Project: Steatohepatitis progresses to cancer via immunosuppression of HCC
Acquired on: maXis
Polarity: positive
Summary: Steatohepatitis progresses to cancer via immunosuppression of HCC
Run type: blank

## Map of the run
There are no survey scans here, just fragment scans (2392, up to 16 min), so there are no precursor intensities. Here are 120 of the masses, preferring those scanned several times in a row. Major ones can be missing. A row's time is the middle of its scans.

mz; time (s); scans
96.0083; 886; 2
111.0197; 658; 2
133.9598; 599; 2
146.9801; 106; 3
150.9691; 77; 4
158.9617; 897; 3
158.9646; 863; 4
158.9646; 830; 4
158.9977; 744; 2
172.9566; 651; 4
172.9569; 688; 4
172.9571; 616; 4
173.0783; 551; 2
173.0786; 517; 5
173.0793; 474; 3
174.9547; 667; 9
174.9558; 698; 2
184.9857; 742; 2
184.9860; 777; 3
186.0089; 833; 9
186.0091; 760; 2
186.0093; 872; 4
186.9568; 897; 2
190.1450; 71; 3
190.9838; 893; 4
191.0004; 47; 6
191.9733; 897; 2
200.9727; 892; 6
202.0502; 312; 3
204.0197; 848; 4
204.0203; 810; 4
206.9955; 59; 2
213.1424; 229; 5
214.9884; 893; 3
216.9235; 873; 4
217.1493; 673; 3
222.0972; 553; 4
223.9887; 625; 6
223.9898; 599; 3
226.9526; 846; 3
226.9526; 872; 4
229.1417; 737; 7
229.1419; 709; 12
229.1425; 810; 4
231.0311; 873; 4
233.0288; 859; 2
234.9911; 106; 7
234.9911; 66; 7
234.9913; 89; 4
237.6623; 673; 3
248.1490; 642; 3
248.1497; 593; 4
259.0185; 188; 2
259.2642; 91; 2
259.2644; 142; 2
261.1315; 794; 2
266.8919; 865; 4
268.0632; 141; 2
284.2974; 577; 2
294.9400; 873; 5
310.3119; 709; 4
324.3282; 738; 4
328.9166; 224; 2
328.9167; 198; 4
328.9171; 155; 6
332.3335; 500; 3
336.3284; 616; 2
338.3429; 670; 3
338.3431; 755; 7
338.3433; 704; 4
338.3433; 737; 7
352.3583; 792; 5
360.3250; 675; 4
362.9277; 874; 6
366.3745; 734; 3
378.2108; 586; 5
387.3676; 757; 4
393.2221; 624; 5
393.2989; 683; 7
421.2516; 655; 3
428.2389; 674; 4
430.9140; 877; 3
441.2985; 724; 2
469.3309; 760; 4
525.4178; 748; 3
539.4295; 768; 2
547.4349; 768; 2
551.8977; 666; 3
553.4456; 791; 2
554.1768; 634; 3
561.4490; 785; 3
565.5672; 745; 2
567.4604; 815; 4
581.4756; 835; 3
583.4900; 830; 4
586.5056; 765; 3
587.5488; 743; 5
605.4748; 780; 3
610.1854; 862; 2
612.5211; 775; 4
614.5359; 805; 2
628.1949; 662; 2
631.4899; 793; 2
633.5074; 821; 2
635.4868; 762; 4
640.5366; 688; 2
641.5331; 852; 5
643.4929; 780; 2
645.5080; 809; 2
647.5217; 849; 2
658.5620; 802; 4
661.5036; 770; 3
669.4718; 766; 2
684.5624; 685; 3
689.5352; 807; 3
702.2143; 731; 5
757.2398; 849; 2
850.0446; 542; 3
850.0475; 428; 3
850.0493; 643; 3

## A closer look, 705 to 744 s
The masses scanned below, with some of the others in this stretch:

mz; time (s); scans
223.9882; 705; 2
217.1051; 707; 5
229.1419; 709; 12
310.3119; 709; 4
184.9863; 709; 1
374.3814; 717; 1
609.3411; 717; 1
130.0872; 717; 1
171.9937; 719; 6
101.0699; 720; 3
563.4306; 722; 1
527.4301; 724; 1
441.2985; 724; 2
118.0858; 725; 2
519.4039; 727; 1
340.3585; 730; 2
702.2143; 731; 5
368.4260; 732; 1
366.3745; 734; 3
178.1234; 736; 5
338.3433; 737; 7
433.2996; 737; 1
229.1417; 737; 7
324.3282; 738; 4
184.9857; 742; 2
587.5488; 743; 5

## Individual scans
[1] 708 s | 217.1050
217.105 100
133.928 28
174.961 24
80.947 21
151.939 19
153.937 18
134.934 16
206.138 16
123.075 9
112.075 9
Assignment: Reads as inorganic or metal-containing ion. This scan alone may not settle the call.

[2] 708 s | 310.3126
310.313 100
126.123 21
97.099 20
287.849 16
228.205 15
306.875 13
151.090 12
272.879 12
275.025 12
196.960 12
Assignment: Ion formula probably C20H40NO+. This scan alone may not settle the call. Some main peaks are unassigned, so the spectrum may be mixed.

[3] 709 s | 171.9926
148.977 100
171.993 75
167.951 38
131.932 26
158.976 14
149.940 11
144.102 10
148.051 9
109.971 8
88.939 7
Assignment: Reads as inorganic or metal-containing ion. This scan alone may not settle the call.

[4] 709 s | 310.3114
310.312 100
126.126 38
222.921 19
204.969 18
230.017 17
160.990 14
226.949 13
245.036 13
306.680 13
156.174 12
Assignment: Ion formula probably C20H40NO+. This scan alone may not settle the call.

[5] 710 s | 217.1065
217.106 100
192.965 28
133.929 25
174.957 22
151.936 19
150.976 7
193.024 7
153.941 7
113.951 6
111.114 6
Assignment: Reads as inorganic or metal-containing ion. This scan alone may not settle the call.

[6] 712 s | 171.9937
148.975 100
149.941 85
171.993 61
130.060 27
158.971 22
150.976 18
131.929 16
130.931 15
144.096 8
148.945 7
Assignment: Reads as inorganic or metal-containing ion.

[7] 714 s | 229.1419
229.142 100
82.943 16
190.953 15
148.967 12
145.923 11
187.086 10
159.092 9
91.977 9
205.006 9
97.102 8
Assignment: Formula: undetermined. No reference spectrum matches.

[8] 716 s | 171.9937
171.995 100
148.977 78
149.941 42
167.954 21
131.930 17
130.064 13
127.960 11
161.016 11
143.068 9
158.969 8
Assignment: Reads as inorganic or metal-containing ion.

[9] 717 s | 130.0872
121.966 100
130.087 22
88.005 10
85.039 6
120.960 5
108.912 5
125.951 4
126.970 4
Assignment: Ion formula probably C6H12NO2+. Some main peaks are unassigned, so the spectrum may be mixed.

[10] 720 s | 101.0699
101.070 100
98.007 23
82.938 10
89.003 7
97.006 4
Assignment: Ion formula probably C4H9N2O+. This scan alone may not settle the call.

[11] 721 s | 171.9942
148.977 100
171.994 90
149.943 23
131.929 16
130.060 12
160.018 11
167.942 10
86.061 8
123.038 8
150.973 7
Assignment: Reads as inorganic or metal-containing ion. This scan alone may not settle the call.

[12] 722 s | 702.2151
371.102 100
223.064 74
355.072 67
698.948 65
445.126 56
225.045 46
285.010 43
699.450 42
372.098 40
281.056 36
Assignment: Reads as siloxane background ion.

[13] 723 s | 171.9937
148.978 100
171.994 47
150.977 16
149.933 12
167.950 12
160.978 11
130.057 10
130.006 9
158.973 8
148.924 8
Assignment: Reads as inorganic or metal-containing ion. This scan alone may not settle the call.

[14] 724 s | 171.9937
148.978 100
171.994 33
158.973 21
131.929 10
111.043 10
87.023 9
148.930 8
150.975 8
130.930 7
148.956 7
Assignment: Reads as inorganic or metal-containing ion.

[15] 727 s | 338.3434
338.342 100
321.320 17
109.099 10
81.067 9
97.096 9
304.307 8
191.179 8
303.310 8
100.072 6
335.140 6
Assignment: Ion formula probably C22H44NO+. This scan alone may not settle the call.

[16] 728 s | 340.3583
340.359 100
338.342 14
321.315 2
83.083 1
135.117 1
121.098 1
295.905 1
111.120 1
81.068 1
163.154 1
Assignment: Ion formula probably C22H46NO+. The call may need more than this one scan.

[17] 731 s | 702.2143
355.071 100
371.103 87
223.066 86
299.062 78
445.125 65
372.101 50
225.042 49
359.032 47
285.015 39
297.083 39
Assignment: Reads as siloxane background ion.

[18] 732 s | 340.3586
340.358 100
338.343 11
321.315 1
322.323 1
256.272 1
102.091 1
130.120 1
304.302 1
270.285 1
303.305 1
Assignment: Ion formula C22H46NO+; adduct and structure open.

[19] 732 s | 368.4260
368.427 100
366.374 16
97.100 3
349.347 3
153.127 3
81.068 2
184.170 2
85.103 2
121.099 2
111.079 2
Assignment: Formula: undetermined. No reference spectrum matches.

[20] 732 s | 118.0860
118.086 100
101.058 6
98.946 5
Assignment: Ion formula C5H12NO2+; adduct and structure open. This scan alone may not settle the call.

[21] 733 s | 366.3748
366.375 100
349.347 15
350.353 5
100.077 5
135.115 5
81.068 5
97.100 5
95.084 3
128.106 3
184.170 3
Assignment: Likely the lipid FA 24:1 amide (C24H47NO, [M+H]+).
Peak assignments: 81.068 = C6H9+; 97.100 = C7H13+; 100.077 = C5H10NO+; 128.106 = C7H14NO+; 135.115 = C10H15+; 184.170 = C11H22NO+; 349.347 = C24H45O+ (NH3 lost); 366.375 = C24H48NO+ (precursor)

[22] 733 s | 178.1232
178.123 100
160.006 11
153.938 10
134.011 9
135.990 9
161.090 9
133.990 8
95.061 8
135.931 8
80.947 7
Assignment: Ion formula probably C11H16NO+. This scan alone may not settle the call.

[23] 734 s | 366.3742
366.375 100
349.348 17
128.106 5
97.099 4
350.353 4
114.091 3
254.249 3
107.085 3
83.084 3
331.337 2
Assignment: Tentatively the lipid FA 24:1 amide (C24H47NO, [M+H]+).
Peak assignments: 83.084 = C6H11+; 97.099 = C7H13+; 107.085 = C8H11+; 114.091 = C6H12NO+; 128.106 = C7H14NO+; 254.249 = C16H32NO+; 331.337 = C24H43+ (H2O + NH3 lost); 349.348 = C24H45O+ (NH3 lost); 366.375 = C24H48NO+ (precursor)

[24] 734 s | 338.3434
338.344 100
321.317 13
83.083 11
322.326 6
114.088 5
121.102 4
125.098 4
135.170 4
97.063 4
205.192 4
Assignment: Ion formula probably C22H44NO+.

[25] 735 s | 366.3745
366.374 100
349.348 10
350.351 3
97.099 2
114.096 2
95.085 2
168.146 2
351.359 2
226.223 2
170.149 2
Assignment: Tentatively the lipid FA 24:1 amide (C24H47NO, [M+H]+). This scan alone may not settle the call.
Peak assignments: 95.085 = C7H11+; 349.348 = C24H45O+ (NH3 lost); 366.374 = C24H48NO+ (precursor)

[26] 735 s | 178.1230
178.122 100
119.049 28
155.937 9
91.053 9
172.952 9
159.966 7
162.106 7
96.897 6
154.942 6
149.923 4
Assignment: Ion formula C11H16NO+; adduct and structure open. This scan alone may not settle the call.

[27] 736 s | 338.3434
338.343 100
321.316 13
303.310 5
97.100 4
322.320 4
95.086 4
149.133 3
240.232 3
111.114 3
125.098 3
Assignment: Likely the lipid FA 22:1 amide (C22H43NO, [M+H]+).
Peak assignments: 95.086 = C7H11+; 97.100 = C7H13+; 149.133 = C11H17+; 240.232 = C15H30NO+ (C7H14 lost); 321.316 = C22H41O+ (NH3 lost); 338.343 = C22H44NO+ (precursor)

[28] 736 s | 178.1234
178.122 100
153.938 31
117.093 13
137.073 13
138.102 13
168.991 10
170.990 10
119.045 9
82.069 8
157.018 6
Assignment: Ion formula probably C11H16NO+. This scan alone may not settle the call.

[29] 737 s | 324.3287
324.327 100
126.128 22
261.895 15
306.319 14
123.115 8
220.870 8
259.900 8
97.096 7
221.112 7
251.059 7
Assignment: Neutral losses: H2O to 306.319. Formula: undetermined. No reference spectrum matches.

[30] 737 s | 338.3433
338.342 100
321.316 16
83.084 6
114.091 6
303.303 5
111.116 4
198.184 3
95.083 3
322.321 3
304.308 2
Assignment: Tentatively the lipid FA 22:1 amide (C22H43NO, [M+H]+).
Peak assignments: 111.116 = C8H15+; 114.091 = C6H12NO+; 198.184 = C12H24NO+; 303.303 = C22H39+ (H2O + NH3 lost); 321.316 = C22H41O+ (NH3 lost); 338.342 = C22H44NO+ (precursor)

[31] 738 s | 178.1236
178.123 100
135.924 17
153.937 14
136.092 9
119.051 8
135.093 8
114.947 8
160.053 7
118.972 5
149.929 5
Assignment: Ion formula probably C11H16NO+. This scan alone may not settle the call.

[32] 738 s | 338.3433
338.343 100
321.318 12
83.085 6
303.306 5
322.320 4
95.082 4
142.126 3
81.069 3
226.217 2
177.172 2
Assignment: Likely the lipid FA 22:1 amide (C22H43NO, [M+H]+).
Peak assignments: 81.069 = C6H9+; 83.085 = C6H11+; 226.217 = C14H28NO+; 303.306 = C22H39+ (H2O + NH3 lost); 321.318 = C22H41O+ (NH3 lost); 338.343 = C22H44NO+ (precursor)

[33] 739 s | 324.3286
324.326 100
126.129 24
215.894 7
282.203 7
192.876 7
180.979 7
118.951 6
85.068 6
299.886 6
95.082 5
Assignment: Formula: undetermined. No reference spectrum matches.

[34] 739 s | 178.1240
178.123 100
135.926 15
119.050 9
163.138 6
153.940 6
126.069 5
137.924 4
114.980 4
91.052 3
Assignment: Ion formula probably C11H16NO+. This scan alone may not settle the call.

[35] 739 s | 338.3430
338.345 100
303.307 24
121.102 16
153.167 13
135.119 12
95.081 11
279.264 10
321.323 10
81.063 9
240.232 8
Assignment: Tentatively the lipid FA 22:1 amide (C22H43NO, [M+H]+).

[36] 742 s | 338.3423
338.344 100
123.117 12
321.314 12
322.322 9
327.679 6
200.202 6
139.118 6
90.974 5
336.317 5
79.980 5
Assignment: Ion formula probably C22H44NO+.

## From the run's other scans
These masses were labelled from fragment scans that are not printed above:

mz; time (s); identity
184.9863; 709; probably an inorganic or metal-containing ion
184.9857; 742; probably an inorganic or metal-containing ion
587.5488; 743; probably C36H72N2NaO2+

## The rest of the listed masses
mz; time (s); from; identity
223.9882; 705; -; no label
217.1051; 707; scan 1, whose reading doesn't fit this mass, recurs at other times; no label (perhaps background, or a peak's tail)
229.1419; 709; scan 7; no label
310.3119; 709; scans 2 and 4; tentatively C20H40NO+ (the spectrum may be mixed)
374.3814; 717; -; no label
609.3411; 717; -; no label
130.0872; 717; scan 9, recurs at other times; tentatively C6H12NO2+ (the spectrum may be mixed) (perhaps background, or a peak's tail)
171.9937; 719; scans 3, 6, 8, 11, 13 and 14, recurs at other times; probably an inorganic or metal-containing ion (perhaps background, or a peak's tail)
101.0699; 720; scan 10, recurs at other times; tentatively C4H9N2O+ (perhaps background, or a peak's tail)
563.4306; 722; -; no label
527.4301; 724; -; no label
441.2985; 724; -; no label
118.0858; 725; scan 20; probably C5H12NO2+
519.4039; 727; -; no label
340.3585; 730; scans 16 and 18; tentatively C22H46NO+
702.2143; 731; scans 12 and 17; probably a siloxane background ion
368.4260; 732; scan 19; no label
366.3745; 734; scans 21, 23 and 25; likely FA 24:1 amide, C24H47NO [M+H]+, usually a lab contaminant
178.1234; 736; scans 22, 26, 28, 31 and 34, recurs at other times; tentatively C11H16NO+ (perhaps background, or a peak's tail)
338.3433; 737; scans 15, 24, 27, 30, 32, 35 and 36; likely FA 22:1 amide, C22H43NO [M+H]+, usually a lab contaminant
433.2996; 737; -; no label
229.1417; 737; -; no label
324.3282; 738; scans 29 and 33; no label